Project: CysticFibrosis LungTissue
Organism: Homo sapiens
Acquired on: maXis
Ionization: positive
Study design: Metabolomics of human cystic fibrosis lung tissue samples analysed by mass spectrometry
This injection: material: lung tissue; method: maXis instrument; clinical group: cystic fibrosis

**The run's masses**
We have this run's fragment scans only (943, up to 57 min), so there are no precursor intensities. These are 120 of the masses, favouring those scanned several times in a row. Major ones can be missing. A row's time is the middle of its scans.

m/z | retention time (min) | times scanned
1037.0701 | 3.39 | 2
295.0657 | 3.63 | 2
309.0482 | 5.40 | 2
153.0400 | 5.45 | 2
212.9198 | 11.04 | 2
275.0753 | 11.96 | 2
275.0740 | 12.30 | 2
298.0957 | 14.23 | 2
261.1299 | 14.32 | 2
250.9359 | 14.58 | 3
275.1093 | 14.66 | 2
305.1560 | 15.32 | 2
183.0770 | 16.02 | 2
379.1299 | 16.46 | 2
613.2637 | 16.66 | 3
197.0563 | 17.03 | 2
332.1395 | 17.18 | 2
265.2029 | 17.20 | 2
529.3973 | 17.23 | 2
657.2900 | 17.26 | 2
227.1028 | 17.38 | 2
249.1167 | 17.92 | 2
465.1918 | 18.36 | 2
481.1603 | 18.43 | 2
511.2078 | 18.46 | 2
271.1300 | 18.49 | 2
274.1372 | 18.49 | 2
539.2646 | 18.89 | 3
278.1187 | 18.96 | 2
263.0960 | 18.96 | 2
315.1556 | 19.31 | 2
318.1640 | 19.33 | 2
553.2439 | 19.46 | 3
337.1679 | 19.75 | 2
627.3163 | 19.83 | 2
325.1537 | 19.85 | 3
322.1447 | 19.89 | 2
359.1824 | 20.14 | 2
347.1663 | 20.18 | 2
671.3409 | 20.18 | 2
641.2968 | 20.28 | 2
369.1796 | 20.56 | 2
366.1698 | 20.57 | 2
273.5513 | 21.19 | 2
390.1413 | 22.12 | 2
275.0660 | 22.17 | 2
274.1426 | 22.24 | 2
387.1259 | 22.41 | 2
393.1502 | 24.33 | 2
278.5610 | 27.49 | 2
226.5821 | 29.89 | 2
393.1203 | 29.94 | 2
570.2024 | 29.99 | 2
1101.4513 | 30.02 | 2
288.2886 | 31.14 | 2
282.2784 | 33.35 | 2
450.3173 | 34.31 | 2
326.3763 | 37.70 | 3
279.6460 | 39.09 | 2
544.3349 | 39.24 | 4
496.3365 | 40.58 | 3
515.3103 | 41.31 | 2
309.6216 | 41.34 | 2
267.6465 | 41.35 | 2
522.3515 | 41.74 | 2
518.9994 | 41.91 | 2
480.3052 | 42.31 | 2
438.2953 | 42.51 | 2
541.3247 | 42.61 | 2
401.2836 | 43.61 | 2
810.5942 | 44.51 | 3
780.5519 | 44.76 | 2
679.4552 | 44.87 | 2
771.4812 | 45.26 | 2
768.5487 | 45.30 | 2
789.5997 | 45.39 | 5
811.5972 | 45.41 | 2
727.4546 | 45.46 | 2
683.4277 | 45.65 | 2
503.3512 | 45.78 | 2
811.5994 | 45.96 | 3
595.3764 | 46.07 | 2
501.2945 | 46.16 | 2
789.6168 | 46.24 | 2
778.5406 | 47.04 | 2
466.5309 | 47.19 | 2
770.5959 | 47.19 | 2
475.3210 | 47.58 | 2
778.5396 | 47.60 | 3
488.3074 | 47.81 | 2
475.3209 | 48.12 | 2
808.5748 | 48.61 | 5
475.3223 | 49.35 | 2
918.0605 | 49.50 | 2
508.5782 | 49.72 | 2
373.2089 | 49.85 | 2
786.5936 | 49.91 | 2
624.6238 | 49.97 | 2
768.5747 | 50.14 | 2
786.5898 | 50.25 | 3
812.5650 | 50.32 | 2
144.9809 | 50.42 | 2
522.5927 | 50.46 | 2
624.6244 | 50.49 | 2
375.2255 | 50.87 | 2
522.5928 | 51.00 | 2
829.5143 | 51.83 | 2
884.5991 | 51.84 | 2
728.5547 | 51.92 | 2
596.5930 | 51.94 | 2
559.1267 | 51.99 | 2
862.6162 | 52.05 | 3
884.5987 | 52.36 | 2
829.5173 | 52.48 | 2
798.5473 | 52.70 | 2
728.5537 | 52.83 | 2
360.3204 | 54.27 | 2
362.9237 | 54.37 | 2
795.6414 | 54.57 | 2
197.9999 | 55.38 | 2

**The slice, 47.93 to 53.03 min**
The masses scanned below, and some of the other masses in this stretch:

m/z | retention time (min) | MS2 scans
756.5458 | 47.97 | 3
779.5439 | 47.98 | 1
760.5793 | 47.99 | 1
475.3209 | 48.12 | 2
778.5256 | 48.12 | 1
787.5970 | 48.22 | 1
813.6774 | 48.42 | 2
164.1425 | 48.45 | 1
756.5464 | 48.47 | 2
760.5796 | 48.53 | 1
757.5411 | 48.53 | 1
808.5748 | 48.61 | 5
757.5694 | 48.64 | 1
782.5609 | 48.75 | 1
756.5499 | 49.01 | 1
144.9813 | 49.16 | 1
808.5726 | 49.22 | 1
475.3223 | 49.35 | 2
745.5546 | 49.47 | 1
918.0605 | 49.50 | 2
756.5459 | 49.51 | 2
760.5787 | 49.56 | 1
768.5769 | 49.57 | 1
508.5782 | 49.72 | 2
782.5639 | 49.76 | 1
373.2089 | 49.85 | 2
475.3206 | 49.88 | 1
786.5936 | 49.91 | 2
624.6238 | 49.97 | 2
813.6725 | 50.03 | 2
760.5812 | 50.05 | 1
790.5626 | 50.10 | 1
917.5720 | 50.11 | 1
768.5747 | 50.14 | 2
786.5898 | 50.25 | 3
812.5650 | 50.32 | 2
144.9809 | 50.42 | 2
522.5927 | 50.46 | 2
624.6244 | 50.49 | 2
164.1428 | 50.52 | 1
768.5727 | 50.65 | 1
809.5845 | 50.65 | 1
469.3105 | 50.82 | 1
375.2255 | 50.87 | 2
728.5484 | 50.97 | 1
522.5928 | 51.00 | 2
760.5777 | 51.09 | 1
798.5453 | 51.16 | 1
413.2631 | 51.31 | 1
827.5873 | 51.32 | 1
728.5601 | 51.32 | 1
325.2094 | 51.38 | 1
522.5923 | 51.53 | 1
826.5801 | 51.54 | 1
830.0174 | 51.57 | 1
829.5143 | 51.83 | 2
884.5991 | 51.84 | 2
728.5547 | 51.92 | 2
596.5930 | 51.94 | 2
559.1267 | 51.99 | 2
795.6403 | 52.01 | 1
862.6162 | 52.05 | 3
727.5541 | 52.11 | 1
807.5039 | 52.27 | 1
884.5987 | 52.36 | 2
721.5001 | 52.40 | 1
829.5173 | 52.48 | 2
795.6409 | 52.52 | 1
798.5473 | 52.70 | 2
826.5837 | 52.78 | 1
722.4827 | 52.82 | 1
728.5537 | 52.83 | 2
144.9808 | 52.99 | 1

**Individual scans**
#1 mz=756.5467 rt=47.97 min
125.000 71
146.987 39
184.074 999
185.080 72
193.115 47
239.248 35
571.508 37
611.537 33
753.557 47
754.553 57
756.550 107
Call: A weak lead: PC 34:3, C42H78NO8P, [M+H]+. A better scan would help confirm this. Confidence 0.63.
Fragment ions:
756.550 C42H79NO8P+ precursor
125.000 C2H6O4P+

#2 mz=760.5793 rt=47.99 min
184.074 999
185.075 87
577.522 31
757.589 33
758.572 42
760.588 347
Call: Likely formula C42H82NO8P ([M+H]+, ion C42H83NO8P+). Confidence 0.96. Likely class: Glycerophospholipids.

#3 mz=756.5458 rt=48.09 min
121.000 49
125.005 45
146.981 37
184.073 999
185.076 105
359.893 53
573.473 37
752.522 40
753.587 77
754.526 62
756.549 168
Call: Likely formula C42H78NO8P ([M+H]+, ion C42H79NO8P+). Confidence 0.96.
Fragment ions:
756.549 C42H79NO8P+ precursor
184.073 C5H15NO4P+

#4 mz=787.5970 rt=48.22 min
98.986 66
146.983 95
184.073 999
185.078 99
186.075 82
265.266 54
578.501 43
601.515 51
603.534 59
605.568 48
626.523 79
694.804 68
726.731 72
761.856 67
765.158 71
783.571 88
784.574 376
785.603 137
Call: Likely formula C43H80NO8P ([M+NH4]+, ion C43H84N2O8P+). Confidence 0.92.
Fragment ions:
265.266 C17H33N2+
184.073 C5H15NO4P+
146.983 C4H4O4P+
98.986 H4O4P+

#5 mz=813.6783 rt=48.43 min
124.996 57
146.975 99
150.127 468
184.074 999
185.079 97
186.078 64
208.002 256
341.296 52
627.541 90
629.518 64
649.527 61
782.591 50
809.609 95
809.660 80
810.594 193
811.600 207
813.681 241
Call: Likely formula C47H93N2O6P ([M+H]+, ion C47H94N2O6P+). Confidence 0.73.
Fragment ions:
813.681 C47H94N2O6P+ precursor
649.527 C35H74N2O6P+
150.127 C10H16N+

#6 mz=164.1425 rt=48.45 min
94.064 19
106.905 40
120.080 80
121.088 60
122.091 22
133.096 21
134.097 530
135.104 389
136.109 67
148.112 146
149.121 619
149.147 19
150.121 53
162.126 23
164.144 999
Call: Likely formula C11H17N ([M+H]+, ion C11H18N+). Confidence 0.96.
Fragment ions:
164.144 C11H18N+ precursor
148.112 C10H14N+ loss of CH4
134.097 C9H12N+ loss of C2H6
120.080 C8H10N+ loss of C3H8

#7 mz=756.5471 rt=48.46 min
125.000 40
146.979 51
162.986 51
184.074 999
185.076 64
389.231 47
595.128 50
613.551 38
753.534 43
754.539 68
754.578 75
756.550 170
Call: Likely formula C42H78NO8P ([M+H]+, ion C42H79NO8P+). Confidence 0.83. Likely class: Glycerophospholipids. A better scan would help confirm this.
Fragment ions:
756.550 C42H79NO8P+ precursor
125.000 C2H6O4P+

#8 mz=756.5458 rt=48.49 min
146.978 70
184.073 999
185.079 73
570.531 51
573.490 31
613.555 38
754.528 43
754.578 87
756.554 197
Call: Likely formula C42H78NO8P ([M+H]+, ion C42H79NO8P+). Confidence 0.96.
Fragment ions:
756.554 C42H79NO8P+ precursor
184.073 C5H15NO4P+

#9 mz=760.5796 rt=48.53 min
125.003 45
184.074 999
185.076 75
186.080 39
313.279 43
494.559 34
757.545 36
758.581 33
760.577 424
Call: Likely formula C42H82NO8P ([M+H]+, ion C42H83NO8P+). Confidence 0.93. Likely class: Glycerophospholipids.

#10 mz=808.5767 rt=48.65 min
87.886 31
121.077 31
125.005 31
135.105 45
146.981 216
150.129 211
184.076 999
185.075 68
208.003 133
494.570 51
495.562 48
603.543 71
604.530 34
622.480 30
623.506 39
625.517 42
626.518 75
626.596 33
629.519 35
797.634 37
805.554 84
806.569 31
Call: Best ion formula, uncertain: C42H83NO11P+. A better scan would help confirm this. Confidence 0.62.
Chance of each structure for C42H82NO11P [M+H]+:
CCCCCCCCCCCCCCCC(=O)OCC(COP(=O)([O-])OCC[N+](C)(C)C)OC(=O)CCCCCCCC1OOC(CCCCCCCC)O1, p=31%
something else, p=69%
Fragment ions:
494.570 C34H72N+
150.129 C10H16N+

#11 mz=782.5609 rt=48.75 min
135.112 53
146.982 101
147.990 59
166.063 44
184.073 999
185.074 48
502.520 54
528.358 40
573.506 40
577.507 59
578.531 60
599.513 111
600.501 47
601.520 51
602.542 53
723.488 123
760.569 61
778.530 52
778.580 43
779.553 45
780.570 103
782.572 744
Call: Best ion formula, uncertain: C42H82NNaO8P+. Confidence 0.79.
Fragment ions:
782.572 C42H82NNaO8P+ precursor
723.488 C39H73NaO8P+ loss of C3H9N
146.982 C2H5NaO4P+

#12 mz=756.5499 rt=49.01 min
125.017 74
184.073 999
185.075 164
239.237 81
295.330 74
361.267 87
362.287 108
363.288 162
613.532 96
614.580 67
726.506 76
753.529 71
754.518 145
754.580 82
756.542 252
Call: Likely formula C42H79NO8P ([M]+, ion C42H79NO8P+). Confidence 0.71.
Fragment ions:
726.506 C40H73NO8P+ loss of C2H6
613.532 C37H74O4P+
363.288 C23H39O3+
239.237 C16H31O+
184.073 C5H15NO4P+

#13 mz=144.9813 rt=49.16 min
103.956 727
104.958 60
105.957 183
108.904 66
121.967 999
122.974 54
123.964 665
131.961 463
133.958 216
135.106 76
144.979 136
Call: Likely inorganic or metal-containing ion. Confidence 0.80.

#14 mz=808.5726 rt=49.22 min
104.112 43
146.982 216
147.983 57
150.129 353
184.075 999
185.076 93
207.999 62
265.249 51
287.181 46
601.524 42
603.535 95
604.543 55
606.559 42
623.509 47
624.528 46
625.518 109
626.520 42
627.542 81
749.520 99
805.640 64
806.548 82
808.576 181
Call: Best ion formula, uncertain: C42H83NO11P+. Confidence 0.58.
Chance of each structure for C42H82NO11P [M+H]+:
CCCCCCCCCCCCCCCC(=O)OCC(COP(=O)([O-])OCC[N+](C)(C)C)OC(=O)CCCCCCCC1OOC(CCCCCCCC)O1, p=43%
something else, p=57%
Fragment ions:
808.576 C42H83NO11P+ precursor
606.559 C35H77NO4P+
604.543 C35H75NO4P+
603.535 C39H71O4+
601.524 C39H69O4+
287.181 C22H23+
207.999 C5H7NO6P+
150.129 C10H16N+

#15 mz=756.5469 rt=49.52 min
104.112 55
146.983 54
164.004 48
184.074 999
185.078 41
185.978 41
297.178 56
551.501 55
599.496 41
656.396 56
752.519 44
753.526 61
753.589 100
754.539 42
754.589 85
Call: Likely formula C42H78NO8P ([M+H]+, ion C42H79NO8P+). Confidence 0.92.
Fragment ions:
185.978 C2H5NO7P+
146.983 C4H4O4P+

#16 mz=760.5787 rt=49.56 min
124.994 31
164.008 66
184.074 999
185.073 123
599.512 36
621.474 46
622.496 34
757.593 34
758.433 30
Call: Likely formula C42H82NO8P ([M+H]+, ion C42H83NO8P+). Confidence 0.80.

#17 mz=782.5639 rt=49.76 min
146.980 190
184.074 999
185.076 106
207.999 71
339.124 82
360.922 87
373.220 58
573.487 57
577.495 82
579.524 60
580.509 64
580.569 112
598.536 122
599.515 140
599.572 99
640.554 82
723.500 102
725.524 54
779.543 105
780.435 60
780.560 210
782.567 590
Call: Best ion formula, uncertain: C42H82NNaO8P+. Confidence 0.70. Likely class: Glycerophospholipids.
Fragment ions:
782.567 C42H82NNaO8P+ precursor
723.500 C39H73NaO8P+ loss of C3H9N
580.569 C37H74NO3+

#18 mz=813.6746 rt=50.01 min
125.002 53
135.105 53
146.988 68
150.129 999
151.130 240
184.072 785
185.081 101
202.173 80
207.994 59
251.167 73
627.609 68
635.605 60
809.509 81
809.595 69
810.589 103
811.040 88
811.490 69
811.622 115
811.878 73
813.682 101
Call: Probably SM 42:2;O2, C47H93N2O6P, as [M+H]+. Confidence 0.79.
Fragment ions:
813.682 C47H94N2O6P+ precursor
184.072 C5H15NO4P+
150.129 C10H16N+

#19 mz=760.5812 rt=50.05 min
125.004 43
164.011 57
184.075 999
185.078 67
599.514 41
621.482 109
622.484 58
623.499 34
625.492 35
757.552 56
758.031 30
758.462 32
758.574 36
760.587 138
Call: [M+H]+ of PC 34:1, C42H82NO8P. Confidence 0.95.
Fragment ions:
760.587 C42H83NO8P+ precursor
622.484 C33H69NO7P+
621.482 C34H70O7P+
599.514 C36H72O4P+
164.011 C4H7NO4P+

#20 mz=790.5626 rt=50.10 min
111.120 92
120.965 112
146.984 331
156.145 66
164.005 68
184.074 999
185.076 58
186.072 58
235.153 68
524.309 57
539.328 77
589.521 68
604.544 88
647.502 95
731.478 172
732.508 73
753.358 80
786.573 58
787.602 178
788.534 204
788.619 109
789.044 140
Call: Best ion formula, uncertain: C42H81NO10P+. Confidence 0.50.
Fragment ions:
647.502 C36H72O7P+
604.544 C35H75NO4P+
589.521 C38H69O4+
235.153 C11H23O5+
184.074 C5H15NO4P+
146.984 C4H4O4P+

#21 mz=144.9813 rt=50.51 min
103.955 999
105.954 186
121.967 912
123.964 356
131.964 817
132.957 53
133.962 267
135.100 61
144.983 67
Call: Likely inorganic or metal-containing ion. Confidence 0.80.

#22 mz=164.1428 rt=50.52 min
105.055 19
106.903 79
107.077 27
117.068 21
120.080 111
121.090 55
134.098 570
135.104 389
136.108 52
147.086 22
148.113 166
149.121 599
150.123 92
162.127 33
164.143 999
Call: Likely formula C11H17N ([M+H]+, ion C11H18N+). Confidence 0.96.
Fragment ions:
164.143 C11H18N+ precursor
148.113 C10H14N+ loss of CH4
134.098 C9H12N+ loss of C2H6
120.080 C8H10N+ loss of C3H8

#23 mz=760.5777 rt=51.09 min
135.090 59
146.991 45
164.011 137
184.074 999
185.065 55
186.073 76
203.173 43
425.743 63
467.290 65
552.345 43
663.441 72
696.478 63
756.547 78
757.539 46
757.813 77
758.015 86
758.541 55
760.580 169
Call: Probably PC 34:1, C42H82NO8P, as [M+H]+. Confidence 0.71.

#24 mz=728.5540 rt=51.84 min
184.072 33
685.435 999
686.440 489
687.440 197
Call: Best ion formula, uncertain: C41H79NO7P+. A better scan would help confirm this. Much of the strong signal is not assigned to this ion.

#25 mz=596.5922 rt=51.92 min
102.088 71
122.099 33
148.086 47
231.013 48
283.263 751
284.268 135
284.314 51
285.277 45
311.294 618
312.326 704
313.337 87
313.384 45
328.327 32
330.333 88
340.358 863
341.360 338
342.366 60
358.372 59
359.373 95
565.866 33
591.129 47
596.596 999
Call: Composition C38H78NO3+; not identified further. Confidence 1.00.
Fragment ions:
596.596 C38H78NO3+ precursor
358.372 C22H48NO2+
340.358 C22H46NO+
330.333 C20H44NO2+
312.326 C20H42NO+
311.294 C20H39O2+
285.277 C18H37O2+
283.263 C18H35O2+

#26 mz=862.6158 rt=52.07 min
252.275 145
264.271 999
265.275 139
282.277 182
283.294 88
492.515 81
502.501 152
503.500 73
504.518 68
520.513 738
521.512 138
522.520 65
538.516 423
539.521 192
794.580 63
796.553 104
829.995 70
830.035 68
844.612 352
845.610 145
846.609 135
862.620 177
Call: Probably Hex2Cer 34:1;O2, C46H87NO13, as [M+H]+. Confidence 0.74.
Fragment ions:
862.620 C46H88NO13+ precursor
844.612 C46H86NO12+ loss of H2O
796.553 C44H78NO11+
794.580 C45H80NO10+
538.516 C34H68NO3+
520.513 C34H66NO2+
504.518 C34H66NO+
502.501 C34H64NO+
492.515 C33H66NO+
282.277 C18H36NO+
264.271 C18H34N+

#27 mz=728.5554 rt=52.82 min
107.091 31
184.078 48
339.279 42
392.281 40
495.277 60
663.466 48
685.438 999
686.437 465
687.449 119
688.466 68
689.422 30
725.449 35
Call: Best ion formula, uncertain: C41H79NO7P+. Much of the strong signal is not assigned to this ion.

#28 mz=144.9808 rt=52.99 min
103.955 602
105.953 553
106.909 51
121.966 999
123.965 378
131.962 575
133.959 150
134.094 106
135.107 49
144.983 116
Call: Likely inorganic or metal-containing ion. Confidence 0.80.

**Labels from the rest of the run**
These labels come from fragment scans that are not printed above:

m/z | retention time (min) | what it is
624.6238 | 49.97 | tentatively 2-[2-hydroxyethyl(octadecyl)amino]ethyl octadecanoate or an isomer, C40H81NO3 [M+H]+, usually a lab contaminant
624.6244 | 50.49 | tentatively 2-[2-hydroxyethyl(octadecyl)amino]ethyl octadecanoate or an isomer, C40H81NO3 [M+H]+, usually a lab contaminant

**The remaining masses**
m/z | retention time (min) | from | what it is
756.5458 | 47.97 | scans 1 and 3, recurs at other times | tentatively PC 34:3, C42H78NO8P [M+H]+ (perhaps background, or a peak's tail)
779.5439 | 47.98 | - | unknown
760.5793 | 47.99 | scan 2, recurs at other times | probably C42H82NO8P [M+H]+ (perhaps background, or a peak's tail)
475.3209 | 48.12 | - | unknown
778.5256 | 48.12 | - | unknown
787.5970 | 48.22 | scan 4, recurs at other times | probably C43H80NO8P [M+NH4]+ (perhaps background, or a peak's tail)
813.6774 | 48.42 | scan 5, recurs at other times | probably C47H93N2O6P [M+H]+ (perhaps background, or a peak's tail)
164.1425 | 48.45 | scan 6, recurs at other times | probably C11H17N [M+H]+ (perhaps background, or a peak's tail)
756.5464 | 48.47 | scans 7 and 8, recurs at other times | probably C42H78NO8P [M+H]+ (perhaps background, or a peak's tail)
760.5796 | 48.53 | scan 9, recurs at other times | probably C42H82NO8P [M+H]+ (perhaps background, or a peak's tail)
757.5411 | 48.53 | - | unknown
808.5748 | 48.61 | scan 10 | tentatively C42H83NO11P+
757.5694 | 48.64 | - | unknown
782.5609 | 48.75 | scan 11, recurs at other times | tentatively C42H82NNaO8P+ (perhaps background, or a peak's tail)
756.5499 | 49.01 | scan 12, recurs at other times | probably C42H79NO8P [M]+ (perhaps background, or a peak's tail)
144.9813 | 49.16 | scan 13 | probably an inorganic or metal-containing ion
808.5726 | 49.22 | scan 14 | tentatively C42H83NO11P+
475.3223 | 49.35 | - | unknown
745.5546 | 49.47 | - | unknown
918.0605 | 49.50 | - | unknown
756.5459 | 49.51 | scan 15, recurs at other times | probably C42H78NO8P [M+H]+ (perhaps background, or a peak's tail)
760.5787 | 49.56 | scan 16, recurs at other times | probably C42H82NO8P [M+H]+ (perhaps background, or a peak's tail)
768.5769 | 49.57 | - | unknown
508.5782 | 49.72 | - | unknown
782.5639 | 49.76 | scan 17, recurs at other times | tentatively C42H82NNaO8P+ (perhaps background, or a peak's tail)
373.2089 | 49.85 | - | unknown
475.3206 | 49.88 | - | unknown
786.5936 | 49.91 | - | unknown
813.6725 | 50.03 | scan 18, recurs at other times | likely SM 42:2;O2, C47H93N2O6P [M+H]+ (perhaps background, or a peak's tail)
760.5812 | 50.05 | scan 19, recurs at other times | PC 34:1, C42H82NO8P [M+H]+ (perhaps background, or a peak's tail)
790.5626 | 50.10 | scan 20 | tentatively C42H81NO10P+
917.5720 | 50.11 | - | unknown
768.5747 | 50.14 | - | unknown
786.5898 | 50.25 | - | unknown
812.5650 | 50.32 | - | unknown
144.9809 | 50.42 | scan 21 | probably an inorganic or metal-containing ion
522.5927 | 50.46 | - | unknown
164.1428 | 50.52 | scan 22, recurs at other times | probably C11H17N [M+H]+ (perhaps background, or a peak's tail)
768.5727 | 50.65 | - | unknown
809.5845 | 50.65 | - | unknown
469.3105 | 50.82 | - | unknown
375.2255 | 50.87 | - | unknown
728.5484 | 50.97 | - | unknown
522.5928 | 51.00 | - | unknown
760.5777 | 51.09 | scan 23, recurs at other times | likely PC 34:1, C42H82NO8P [M+H]+ (perhaps background, or a peak's tail)
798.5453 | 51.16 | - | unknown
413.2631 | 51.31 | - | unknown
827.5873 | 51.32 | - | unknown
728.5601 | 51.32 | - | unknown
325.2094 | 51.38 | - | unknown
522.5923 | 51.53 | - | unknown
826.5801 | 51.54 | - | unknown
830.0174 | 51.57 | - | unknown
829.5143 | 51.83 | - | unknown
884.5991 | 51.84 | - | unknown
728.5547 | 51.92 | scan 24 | tentatively C41H79NO7P+ (the spectrum may be mixed)
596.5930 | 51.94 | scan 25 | C38H78NO3+
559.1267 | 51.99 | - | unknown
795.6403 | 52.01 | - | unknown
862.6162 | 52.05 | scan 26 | likely Hex2Cer 34:1;O2, C46H87NO13 [M+H]+
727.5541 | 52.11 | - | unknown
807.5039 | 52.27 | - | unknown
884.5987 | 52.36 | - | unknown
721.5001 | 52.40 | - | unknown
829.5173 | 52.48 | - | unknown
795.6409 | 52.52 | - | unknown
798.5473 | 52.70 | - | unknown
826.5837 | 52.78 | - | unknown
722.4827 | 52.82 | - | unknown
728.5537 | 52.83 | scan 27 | tentatively C41H79NO7P+ (the spectrum may be mixed)
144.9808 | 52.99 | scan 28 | probably an inorganic or metal-containing ion